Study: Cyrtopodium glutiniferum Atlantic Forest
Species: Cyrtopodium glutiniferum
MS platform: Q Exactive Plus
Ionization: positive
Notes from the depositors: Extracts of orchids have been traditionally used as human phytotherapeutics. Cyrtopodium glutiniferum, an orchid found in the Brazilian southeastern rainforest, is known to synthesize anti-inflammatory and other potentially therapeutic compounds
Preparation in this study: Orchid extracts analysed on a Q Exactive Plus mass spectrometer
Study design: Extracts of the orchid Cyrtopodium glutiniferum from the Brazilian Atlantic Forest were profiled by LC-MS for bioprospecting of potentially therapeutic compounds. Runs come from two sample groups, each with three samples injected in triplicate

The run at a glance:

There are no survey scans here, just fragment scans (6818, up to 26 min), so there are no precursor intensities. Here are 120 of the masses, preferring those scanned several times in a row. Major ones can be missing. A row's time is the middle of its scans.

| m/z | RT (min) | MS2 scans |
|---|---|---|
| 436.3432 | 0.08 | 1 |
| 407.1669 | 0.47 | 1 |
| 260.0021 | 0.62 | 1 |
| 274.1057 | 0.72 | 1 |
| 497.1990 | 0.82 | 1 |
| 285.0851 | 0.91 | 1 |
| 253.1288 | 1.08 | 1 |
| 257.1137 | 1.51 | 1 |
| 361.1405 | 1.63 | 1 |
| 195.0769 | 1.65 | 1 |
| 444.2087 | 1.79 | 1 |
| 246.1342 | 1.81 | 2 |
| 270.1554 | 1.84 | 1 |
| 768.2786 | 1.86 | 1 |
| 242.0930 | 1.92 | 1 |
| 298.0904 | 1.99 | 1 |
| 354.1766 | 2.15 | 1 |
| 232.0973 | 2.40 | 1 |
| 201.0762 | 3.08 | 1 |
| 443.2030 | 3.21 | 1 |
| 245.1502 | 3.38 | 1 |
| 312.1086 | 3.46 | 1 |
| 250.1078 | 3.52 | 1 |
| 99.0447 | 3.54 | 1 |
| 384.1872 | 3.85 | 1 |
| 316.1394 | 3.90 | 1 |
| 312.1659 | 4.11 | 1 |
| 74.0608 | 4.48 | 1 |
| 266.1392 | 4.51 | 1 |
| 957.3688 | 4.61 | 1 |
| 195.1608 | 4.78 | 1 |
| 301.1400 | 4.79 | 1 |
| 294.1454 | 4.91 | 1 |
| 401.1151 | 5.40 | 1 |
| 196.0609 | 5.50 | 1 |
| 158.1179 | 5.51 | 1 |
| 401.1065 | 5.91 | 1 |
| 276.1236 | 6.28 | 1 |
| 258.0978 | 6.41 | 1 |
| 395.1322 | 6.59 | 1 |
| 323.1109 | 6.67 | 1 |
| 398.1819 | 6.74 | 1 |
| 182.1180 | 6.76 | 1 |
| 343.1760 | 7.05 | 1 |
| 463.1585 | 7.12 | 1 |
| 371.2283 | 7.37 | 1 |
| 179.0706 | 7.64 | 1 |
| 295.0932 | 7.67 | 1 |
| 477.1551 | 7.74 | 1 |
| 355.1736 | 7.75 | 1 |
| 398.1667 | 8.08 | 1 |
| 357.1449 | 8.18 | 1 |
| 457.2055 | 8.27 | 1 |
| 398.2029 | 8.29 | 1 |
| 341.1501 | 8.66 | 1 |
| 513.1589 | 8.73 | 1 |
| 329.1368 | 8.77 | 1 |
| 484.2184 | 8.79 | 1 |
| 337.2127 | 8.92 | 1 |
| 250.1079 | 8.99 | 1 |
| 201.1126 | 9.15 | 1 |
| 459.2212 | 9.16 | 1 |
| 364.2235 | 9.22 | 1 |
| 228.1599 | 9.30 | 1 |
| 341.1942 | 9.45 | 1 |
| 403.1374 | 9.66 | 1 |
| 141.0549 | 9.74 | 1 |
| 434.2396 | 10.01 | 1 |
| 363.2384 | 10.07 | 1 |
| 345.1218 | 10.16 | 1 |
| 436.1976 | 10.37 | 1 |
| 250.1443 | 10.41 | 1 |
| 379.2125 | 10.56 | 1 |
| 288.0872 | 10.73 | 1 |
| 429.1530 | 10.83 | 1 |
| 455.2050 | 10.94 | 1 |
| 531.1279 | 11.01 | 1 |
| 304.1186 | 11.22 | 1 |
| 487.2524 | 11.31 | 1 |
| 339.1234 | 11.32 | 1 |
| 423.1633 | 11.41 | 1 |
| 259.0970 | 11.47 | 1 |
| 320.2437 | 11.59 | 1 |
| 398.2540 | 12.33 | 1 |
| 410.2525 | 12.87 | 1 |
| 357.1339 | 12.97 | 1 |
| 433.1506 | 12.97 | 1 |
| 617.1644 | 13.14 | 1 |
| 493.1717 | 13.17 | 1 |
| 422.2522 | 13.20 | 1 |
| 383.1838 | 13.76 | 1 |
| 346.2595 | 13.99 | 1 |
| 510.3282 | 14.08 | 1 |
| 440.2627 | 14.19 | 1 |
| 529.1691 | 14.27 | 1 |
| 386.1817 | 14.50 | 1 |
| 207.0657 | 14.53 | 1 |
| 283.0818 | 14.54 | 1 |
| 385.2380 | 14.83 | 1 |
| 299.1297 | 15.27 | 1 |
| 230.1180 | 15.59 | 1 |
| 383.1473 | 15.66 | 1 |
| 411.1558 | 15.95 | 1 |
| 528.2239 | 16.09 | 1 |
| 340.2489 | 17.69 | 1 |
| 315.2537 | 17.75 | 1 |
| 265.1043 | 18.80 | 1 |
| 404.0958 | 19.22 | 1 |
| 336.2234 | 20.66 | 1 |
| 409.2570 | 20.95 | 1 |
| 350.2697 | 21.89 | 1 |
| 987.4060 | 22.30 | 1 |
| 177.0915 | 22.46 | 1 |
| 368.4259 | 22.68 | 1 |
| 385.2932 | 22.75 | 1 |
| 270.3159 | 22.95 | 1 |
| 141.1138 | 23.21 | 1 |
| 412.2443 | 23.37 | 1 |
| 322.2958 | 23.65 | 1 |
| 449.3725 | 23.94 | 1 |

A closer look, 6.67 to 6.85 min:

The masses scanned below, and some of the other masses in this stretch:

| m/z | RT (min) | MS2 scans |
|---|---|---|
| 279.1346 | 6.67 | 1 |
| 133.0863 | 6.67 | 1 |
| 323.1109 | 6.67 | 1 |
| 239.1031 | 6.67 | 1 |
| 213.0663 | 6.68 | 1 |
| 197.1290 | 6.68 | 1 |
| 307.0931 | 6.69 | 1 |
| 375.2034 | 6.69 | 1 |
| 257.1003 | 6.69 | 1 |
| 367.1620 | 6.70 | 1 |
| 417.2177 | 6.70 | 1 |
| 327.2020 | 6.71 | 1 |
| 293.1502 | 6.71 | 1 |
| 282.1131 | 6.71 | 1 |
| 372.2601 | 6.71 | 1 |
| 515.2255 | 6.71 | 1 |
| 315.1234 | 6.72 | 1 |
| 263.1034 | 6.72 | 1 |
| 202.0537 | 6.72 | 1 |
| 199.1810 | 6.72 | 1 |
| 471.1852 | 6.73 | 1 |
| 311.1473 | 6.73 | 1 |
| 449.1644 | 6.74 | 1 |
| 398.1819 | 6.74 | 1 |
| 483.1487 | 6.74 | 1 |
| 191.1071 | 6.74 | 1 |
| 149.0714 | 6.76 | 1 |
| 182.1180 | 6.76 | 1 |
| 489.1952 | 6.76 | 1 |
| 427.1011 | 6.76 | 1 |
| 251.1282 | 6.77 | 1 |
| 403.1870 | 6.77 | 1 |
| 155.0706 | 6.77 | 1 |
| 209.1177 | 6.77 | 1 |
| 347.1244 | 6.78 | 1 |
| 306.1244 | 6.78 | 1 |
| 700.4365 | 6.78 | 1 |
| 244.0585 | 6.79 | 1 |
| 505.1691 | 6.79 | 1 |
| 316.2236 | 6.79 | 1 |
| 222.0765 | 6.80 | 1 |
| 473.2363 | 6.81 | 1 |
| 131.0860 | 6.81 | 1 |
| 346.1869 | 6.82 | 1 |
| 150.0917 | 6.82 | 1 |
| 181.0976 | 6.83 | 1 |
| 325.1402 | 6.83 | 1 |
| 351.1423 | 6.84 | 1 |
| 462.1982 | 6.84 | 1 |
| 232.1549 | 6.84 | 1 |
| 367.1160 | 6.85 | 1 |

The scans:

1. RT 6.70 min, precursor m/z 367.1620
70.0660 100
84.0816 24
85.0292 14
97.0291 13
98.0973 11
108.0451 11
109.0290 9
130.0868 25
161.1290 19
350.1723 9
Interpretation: Likely formula C16H22N4O6 ([M+H]+, ion C16H23N4O6+). This scan alone may not settle the call. Confidence 0.84.
Assigned peaks:
- 161.1290: C7H17N2O2+
- 130.0868: C6H12NO2+
- 109.0290: C6H5O2+
- 108.0451: C6H6NO+
- 98.0973: C6H12N+
- 97.0291: C5H5O2+
- 85.0292: C4H5O2+
- 84.0816: C5H10N+
- 70.0660: C4H8N+

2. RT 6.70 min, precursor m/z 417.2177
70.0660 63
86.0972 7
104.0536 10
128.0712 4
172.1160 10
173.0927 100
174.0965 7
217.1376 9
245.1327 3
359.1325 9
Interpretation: Likely formula C18H32N4O5S ([M+H]+, ion C18H33N4O5S+). Confidence 0.99.
Ranked candidates for C18H32N4O5S [M+H]+:
- 9% CSCCC(N)C(=O)NC(CC(C)C)C(=O)N1CCCC1C(=O)NCC(=O)O (in silico)
- 5% CCC(C)C(NC(=O)C(N)CCSC)C(=O)N1CCCC1C(=O)NCC(=O)O (in silico)
- 86% none of these
Assigned peaks:
- 217.1376: C10H21N2OS+
- 173.0927: C7H13N2O3+
- 172.1160: C9H18NS+
- 104.0536: C4H10NS+
- 86.0972: C5H12N+
- 70.0660: C4H8N+

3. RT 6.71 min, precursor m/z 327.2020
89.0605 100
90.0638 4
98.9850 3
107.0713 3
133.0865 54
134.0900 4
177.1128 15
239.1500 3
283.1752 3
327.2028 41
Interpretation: Composition C14H31O8+; not identified further. Confidence 1.00. Likely class: Organooxygen compounds.
Assigned peaks:
- 327.2028: precursor
- 177.1128: C8H17O4+
- 133.0865: C6H13O3+
- 89.0605: C4H9O2+

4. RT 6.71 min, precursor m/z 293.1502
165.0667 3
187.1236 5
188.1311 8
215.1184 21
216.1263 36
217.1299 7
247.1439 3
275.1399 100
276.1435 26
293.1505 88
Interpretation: Likely formula C15H20N2O4 ([M+H]+, ion C15H21N2O4+). Confidence 0.83.
Assigned peaks:
- 293.1505: precursor
- 275.1399: C15H19N2O3+
- 216.1263: C13H16N2O+•
- 215.1184: C13H15N2O+
- 187.1236: C12H15N2+

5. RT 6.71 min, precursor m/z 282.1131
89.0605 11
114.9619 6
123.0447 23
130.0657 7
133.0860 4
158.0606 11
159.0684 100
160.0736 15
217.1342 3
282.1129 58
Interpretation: Composition C17H16NO3+; not identified further. Confidence 0.99.
Assigned peaks:
- 282.1129: precursor
- 159.0684: C10H9NO+•
- 158.0606: C10H8NO+
- 130.0657: C9H8N+
- 123.0447: C7H7O2+

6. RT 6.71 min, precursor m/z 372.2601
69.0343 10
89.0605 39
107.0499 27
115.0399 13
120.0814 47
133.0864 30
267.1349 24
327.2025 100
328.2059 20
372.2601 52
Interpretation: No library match. No formula scored well. Neutral losses: C2H7N to 327.2025. By mass alone: 133.0864 C6H13O3+, 120.0814 C8H10N+, 115.0399 C5H7O3+, 107.0499 C7H7O+, 89.0605 C4H9O2+, 69.0343 C4H5O+. Commonly read as 133.0864 (polyethylene glycol unit), 120.0814 (phenylalanine immonium), 89.0605 (polyethylene glycol unit), though other structures fit.

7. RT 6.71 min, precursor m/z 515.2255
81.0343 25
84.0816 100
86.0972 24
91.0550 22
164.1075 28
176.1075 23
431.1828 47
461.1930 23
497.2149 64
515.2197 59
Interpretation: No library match. Formula candidates: C23H35N2O11+ 0.38. By mass alone: 164.1075 C10H14NO+, 91.0550 C7H7+, 86.0972 C5H12N+, 84.0816 C5H10N+, 81.0343 C5H5O+. Commonly read as 91.0550 (benzyl or tropylium), 86.0972 (leucine or isoleucine immonium), 84.0816 (lysine or pipecolate immonium), though other structures fit.

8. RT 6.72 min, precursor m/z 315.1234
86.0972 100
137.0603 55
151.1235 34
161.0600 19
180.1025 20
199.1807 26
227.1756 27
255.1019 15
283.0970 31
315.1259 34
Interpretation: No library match. No formula scored well. Neutral losses: CH4O to 283.0970, C2H4O2 to 255.1019. By mass alone: 151.1235 C9H15N2+, 86.0972 C5H12N+. Commonly read as 86.0972 (leucine or isoleucine immonium), though other structures fit.

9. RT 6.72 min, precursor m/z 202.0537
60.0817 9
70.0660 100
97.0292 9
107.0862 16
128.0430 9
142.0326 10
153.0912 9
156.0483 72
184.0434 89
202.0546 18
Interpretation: Likely formula C8H11NO3S ([M+H]+, ion C8H12NO3S+). Confidence 0.77.
Assigned peaks:
- 202.0546: precursor
- 184.0434: C8H10NO2S+
- 156.0483: C7H10NOS+
- 142.0326: C6H8NOS+
- 107.0862: C8H11+
- 97.0292: C5H5O2+
- 70.0660: C4H8N+

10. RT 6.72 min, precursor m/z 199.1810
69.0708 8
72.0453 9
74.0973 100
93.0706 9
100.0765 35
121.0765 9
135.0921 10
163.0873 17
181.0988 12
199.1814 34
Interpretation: Likely formula C11H22N2O ([M+H]+, ion C11H23N2O+). Confidence 0.94. Likely class: Organic carbonic acids and derivatives.
Ranked candidates for C11H22N2O [M+H]+:
- 16% 3-cyclohexyl-1,1-diethylurea, CCN(CC)C(=O)NC1CCCCC1
- 5% 3-(cyclopentylmethyl)-1,1-diethylurea, CCN(CC)C(=O)NCC1CCCC1
- 79% none of these
Assigned peaks:
- 199.1814: precursor
- 100.0765: C5H10NO+
- 93.0706: C7H9+
- 74.0973: C4H12N+
- 72.0453: C3H6NO+
- 69.0708: C5H9+

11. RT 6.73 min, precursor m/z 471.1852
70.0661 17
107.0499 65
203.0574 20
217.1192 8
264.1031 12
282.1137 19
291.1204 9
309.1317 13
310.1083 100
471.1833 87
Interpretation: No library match. No formula scored well. By mass alone: 107.0499 C7H7O+.

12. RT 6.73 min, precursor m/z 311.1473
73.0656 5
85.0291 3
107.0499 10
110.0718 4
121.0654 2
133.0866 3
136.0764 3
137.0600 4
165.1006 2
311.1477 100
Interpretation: Ion formula probably C14H24NaO6+. This ion alone may not settle the call. Confidence 0.79.
Assigned peaks:
- 311.1477: precursor
- 137.0600: C8H9O2+
- 133.0866: C6H13O3+
- 121.0654: C8H9O+
- 107.0499: C7H7O+
- 85.0291: C4H5O2+
- 73.0656: C4H9O+

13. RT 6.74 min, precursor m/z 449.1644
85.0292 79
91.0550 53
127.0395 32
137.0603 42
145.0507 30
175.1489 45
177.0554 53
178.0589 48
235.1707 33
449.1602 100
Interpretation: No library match. No formula scored well. By mass alone: 145.0507 C6H9O4+, 137.0603 C8H9O2+, 127.0395 C6H7O3+, 91.0550 C7H7+, 85.0292 C4H5O2+. Commonly read as 91.0550 (benzyl or tropylium), though other structures fit.

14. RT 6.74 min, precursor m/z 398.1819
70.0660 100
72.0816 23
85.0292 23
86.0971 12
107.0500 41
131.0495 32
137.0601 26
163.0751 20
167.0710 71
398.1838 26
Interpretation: Ion formula probably C19H28NO8+. This spectrum alone may not be enough to confirm it. Confidence 0.54.
Assigned peaks:
- 398.1838: precursor
- 167.0710: C9H11O3+
- 137.0601: C8H9O2+
- 131.0495: C9H7O+
- 107.0500: C7H7O+
- 85.0292: C4H5O2+

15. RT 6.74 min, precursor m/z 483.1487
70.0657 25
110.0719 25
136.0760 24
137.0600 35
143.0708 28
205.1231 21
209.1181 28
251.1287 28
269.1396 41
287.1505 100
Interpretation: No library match. No formula scored well. By mass alone: 143.0708 C7H11O3+, 136.0760 C8H10NO+, 110.0719 C5H8N3+, 70.0657 C4H8N+. Commonly read as 136.0760 (tyrosine immonium), 110.0719 (histidine immonium), 70.0657 (proline immonium), though other structures fit.

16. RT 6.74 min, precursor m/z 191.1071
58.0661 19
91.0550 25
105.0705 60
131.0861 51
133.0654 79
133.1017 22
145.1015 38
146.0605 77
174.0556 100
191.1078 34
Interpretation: Composition C12H15O2+; not identified further. Confidence 1.00.
Assigned peaks:
- 191.1078: precursor
- 145.1015: C11H13+
- 133.1017: C10H13+
- 133.0654: C9H9O+
- 131.0861: C10H11+
- 105.0705: C8H9+
- 91.0550: C7H7+

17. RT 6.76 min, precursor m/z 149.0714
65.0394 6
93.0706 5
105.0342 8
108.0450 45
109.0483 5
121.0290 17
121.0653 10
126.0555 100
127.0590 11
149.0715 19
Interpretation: Ion formula probably C8H9N2O+.

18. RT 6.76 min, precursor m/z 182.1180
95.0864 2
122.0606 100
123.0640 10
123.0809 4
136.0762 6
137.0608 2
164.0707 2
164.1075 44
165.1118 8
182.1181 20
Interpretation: Likely formula C10H15NO2 ([M+H]+, ion C10H16NO2+). Confidence 0.96.
Assigned peaks:
- 182.1181: precursor
- 164.1075: C10H14NO+
- 136.0762: C8H10NO+
- 122.0606: C7H8NO+

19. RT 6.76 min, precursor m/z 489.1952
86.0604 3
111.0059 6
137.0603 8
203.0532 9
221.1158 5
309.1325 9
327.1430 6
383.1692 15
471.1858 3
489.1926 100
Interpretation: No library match. No formula scored well. Neutral losses: H2O to 471.1858, C6H10O5 to 327.1430, C6H12O6 to 309.1325. By mass alone: 86.0604 C4H8NO+.

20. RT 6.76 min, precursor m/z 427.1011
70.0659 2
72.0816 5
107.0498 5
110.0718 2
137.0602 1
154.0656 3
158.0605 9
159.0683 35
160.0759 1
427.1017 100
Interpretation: Ion formula probably C17H24KO10+. This ion alone may not settle the call.

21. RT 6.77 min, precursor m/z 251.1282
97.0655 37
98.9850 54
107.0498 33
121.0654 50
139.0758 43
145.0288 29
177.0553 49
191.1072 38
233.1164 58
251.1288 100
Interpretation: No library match. No formula scored well. Neutral losses: C2H4O2 to 191.1072. By mass alone: 121.0654 C8H9O+, 107.0498 C7H7O+, 97.0655 C6H9O+.

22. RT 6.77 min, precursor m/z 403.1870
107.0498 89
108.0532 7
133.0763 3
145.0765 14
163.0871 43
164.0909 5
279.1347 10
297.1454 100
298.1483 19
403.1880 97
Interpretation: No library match. Formula candidates: C21H27N2O6+ 0.70. The first would be C21H26N2O6 as [M+H]+. Under C21H27N2O6+: assigned ions: 297.1454 C14H21N2O5+, 279.1347 C14H19N2O4+, 163.0871 C9H11N2O+, 145.0765 C9H9N2+, 107.0498 C7H7O+.

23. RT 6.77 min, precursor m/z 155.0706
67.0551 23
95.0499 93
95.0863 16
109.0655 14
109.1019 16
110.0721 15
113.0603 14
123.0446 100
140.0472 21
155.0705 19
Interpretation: Likely formula C8H10O3 ([M+H]+, ion C8H11O3+). Confidence 0.93.
Assigned peaks:
- 155.0705: precursor
- 140.0472: C7H8O3+•
- 123.0446: C7H7O2+
- 113.0603: C6H9O2+
- 109.0655: C7H9O+
- 95.0499: C6H7O+
- 67.0551: C5H7+

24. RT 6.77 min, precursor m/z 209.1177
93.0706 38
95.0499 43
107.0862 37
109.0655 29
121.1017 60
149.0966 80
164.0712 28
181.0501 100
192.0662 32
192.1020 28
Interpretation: Composition C12H17O3+; not identified further. Confidence 1.00.
Assigned peaks:
- 149.0966: C10H13O+
- 121.1017: C9H13+
- 109.0655: C7H9O+
- 107.0862: C8H11+
- 95.0499: C6H7O+
- 93.0706: C7H9+

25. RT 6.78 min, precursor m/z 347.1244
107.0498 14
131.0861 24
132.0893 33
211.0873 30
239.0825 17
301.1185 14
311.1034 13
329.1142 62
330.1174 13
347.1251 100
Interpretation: Likely formula C17H18N2O6 ([M+H]+, ion C17H19N2O6+). Confidence 0.99.
Assigned peaks:
- 347.1251: precursor
- 329.1142: C17H17N2O5+
- 311.1034: C17H15N2O4+
- 239.0825: C14H11N2O2+
- 211.0873: C13H11N2O+
- 131.0861: C10H11+
- 107.0498: C7H7O+

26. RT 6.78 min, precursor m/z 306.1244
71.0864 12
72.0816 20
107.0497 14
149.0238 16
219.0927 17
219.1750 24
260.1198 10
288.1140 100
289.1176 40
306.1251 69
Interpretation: Likely formula C18H15N3O2 ([M+H]+, ion C18H16N3O2+). Confidence 0.80.
Assigned peaks:
- 306.1251: precursor
- 288.1140: C18H14N3O+
- 260.1198: C17H14N3+
- 219.0927: C15H11N2+
- 107.0497: C7H7O+

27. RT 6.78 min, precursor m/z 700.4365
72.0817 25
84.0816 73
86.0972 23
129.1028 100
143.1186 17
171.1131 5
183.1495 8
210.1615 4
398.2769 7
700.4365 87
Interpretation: Likely formula C31H57N9O9 ([M+H]+, ion C31H58N9O9+). Confidence 0.99. Likely class: Carboxylic acids and derivatives.
Assigned peaks:
- 700.4365: precursor
- 398.2769: C18H40NO8+
- 210.1615: C11H20N3O+
- 183.1495: C10H19N2O+
- 171.1131: C8H15N2O2+
- 143.1186: C7H15N2O+
- 129.1028: C6H13N2O+
- 86.0972: C5H12N+
- 84.0816: C5H10N+
- 72.0817: C4H10N+

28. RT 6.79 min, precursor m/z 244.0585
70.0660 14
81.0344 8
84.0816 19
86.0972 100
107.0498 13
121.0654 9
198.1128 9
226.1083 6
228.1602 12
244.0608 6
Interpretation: Composition C11H11NNaO4+; not identified further. This ion alone may not settle the call. Much of the strong signal is not assigned to this ion.

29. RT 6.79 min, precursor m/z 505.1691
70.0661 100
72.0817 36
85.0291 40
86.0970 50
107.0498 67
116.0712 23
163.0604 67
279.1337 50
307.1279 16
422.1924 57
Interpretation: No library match. No formula scored well. By mass alone: 116.0712 C5H10NO2+, 107.0498 C7H7O+, 86.0970 C5H12N+, 85.0291 C4H5O2+. Commonly read as 86.0970 (leucine or isoleucine immonium), though other structures fit.

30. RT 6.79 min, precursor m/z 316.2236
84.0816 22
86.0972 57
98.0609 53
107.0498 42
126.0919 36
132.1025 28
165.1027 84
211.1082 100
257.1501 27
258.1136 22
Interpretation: Likely formula C15H29N3O4 ([M+H]+, ion C15H30N3O4+). This scan alone may not settle the call. Confidence 0.76.
Ranked candidates for C15H29N3O4 [M+H]+:
- 11% Leu-Ala-Leu, CC(C)CC(N)C(=O)NC(C)C(=O)NC(CC(C)C)C(=O)O
- 8% Ile-Ile-Ala, CCC(C)C(N)C(=O)NC(C(=O)NC(C)C(=O)O)C(C)CC
- 8% Leu-Leu-Ala, CC(C)CC(N)C(=O)NC(CC(C)C)C(=O)NC(C)C(=O)O
- 7% Leu-Ile-Ala, CCC(C)C(NC(=O)C(N)CC(C)C)C(=O)NC(C)C(=O)O
- 5% Ile-Leu-Ala, CCC(C)C(N)C(=O)NC(CC(C)C)C(=O)NC(C)C(=O)O
- 61% none of these
Assigned peaks:
- 257.1501: C12H21N2O4+
- 165.1027: C9H13N2O+
- 132.1025: C6H14NO2+
- 126.0919: C7H12NO+
- 107.0498: C7H7O+
- 98.0609: C5H8NO+
- 86.0972: C5H12N+
- 84.0816: C5H10N+

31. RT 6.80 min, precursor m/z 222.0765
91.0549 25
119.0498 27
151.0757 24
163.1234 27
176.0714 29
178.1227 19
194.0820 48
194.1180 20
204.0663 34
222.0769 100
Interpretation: Composition C11H12NO4+; not identified further. Confidence 1.00.
Assigned peaks:
- 222.0769: precursor
- 204.0663: C11H10NO3+
- 194.0820: C10H12NO3+
- 176.0714: C10H10NO2+
- 151.0757: C9H11O2+
- 119.0498: C8H7O+
- 91.0549: C7H7+

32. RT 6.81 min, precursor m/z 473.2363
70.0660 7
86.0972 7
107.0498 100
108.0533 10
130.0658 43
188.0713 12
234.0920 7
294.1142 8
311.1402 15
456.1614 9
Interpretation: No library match. No formula scored well. By mass alone: 130.0658 C9H8N+, 107.0498 C7H7O+, 86.0972 C5H12N+. Commonly read as 130.0658 (indole methylene), though other structures fit.

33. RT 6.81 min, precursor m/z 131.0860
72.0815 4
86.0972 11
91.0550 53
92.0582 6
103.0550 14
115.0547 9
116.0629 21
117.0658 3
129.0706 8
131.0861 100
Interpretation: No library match. No formula scored well. Neutral losses: C2H4 to 103.0550. By mass alone: 129.0706 C10H9+, 115.0547 C9H7+, 103.0550 C8H7+, 91.0550 C7H7+. Commonly read as 91.0550 (benzyl or tropylium), though other structures fit.

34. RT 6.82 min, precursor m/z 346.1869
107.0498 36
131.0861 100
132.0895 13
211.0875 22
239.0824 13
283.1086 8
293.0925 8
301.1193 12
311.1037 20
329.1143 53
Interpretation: Likely formula C16H24O7 ([M+NH4]+, ion C16H28NO7+). This scan alone may not settle the call. Confidence 0.93.
Ranked candidates for C16H24O7 [M+NH4]+:
- 8% CC(CO)c1ccc(COC2OC(CO)C(O)C(O)C2O)cc1
- 3% 3-Hydroxy-4-isopropylbenzyl alcohol 3-glucoside, CC(C)c1ccc(CO)cc1OC1OC(CO)C(O)C(O)C1O
- 89% none of these
Assigned peaks:
- 131.0861: C10H11+
- 107.0498: C7H7O+

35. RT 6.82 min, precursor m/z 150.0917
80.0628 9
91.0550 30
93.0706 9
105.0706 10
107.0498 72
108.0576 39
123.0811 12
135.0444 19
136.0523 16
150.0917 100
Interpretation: Composition C9H12NO+; not identified further. Confidence 1.00.
Assigned peaks:
- 150.0917: precursor
- 123.0811: C8H11O+
- 108.0576: C7H8O+•
- 107.0498: C7H7O+
- 105.0706: C8H9+
- 93.0706: C7H9+
- 91.0550: C7H7+

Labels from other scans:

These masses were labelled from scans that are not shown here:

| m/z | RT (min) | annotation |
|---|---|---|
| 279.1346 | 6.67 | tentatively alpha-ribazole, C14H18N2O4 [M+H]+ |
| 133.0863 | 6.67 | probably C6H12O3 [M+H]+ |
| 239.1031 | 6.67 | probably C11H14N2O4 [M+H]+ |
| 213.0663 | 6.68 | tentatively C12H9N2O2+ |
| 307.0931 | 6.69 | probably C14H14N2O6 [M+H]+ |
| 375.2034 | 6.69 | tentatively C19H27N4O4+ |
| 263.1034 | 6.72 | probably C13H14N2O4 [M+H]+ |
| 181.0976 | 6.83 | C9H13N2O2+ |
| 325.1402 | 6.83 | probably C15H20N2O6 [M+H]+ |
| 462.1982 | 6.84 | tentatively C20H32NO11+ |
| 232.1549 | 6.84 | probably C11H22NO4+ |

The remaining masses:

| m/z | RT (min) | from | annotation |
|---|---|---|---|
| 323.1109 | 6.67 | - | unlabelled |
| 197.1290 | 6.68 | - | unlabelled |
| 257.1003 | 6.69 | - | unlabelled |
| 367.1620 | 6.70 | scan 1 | probably C16H22N4O6 [M+H]+ |
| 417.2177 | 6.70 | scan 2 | probably C18H32N4O5S [M+H]+ |
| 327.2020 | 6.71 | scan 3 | C14H31O8+ |
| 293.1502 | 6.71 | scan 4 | probably C15H20N2O4 [M+H]+ |
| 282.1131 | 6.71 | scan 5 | C17H16NO3+ |
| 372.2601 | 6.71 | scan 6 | unlabelled |
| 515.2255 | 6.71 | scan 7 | unlabelled |
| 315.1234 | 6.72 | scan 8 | unlabelled |
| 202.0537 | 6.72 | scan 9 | probably C8H11NO3S [M+H]+ |
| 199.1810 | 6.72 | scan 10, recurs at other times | probably C11H22N2O [M+H]+ (perhaps background, or a peak's tail) |
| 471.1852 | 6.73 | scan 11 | unlabelled |
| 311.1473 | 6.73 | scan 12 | tentatively C14H24NaO6+ |
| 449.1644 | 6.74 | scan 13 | unlabelled |
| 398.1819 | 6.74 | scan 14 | tentatively C19H28NO8+ |
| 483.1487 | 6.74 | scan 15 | unlabelled |
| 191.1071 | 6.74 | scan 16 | C12H15O2+ |
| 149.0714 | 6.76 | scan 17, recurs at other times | tentatively C8H9N2O+ (perhaps background, or a peak's tail) |
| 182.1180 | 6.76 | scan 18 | probably C10H15NO2 [M+H]+ |
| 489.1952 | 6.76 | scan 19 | unlabelled |
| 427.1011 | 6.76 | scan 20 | tentatively C17H24KO10+ |
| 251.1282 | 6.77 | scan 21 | unlabelled |
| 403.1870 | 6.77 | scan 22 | unlabelled |
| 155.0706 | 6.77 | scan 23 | probably C8H10O3 [M+H]+ |
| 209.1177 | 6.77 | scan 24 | C12H17O3+ |
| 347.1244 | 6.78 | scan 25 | probably C17H18N2O6 [M+H]+ |
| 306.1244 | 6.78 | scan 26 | probably C18H15N3O2 [M+H]+ |
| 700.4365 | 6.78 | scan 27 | probably C31H57N9O9 [M+H]+ |
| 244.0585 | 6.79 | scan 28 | probably C11H11NNaO4+ (the spectrum may be mixed) |
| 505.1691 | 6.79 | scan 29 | unlabelled |
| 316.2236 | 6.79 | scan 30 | probably C15H29N3O4 [M+H]+ |
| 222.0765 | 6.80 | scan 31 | C11H12NO4+ |
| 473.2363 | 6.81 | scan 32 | unlabelled |
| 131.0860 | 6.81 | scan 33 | unlabelled |
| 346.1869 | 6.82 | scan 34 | probably C16H24O7 [M+NH4]+ |
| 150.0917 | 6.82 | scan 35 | C9H12NO+ |
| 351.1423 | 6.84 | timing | probably [M+Na]+ of the molecule that gives 346.1869 (C16H24O7) |
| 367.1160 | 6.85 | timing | probably [M+K]+ of the molecule that gives 346.1869 (C16H24O7) |

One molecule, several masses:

- At 6.82 min, 3 masses probably come from one molecule, C16H24O7: 346.1869 [M+NH4]+, 351.1423 [M+Na]+ and 367.1160 [M+K]+.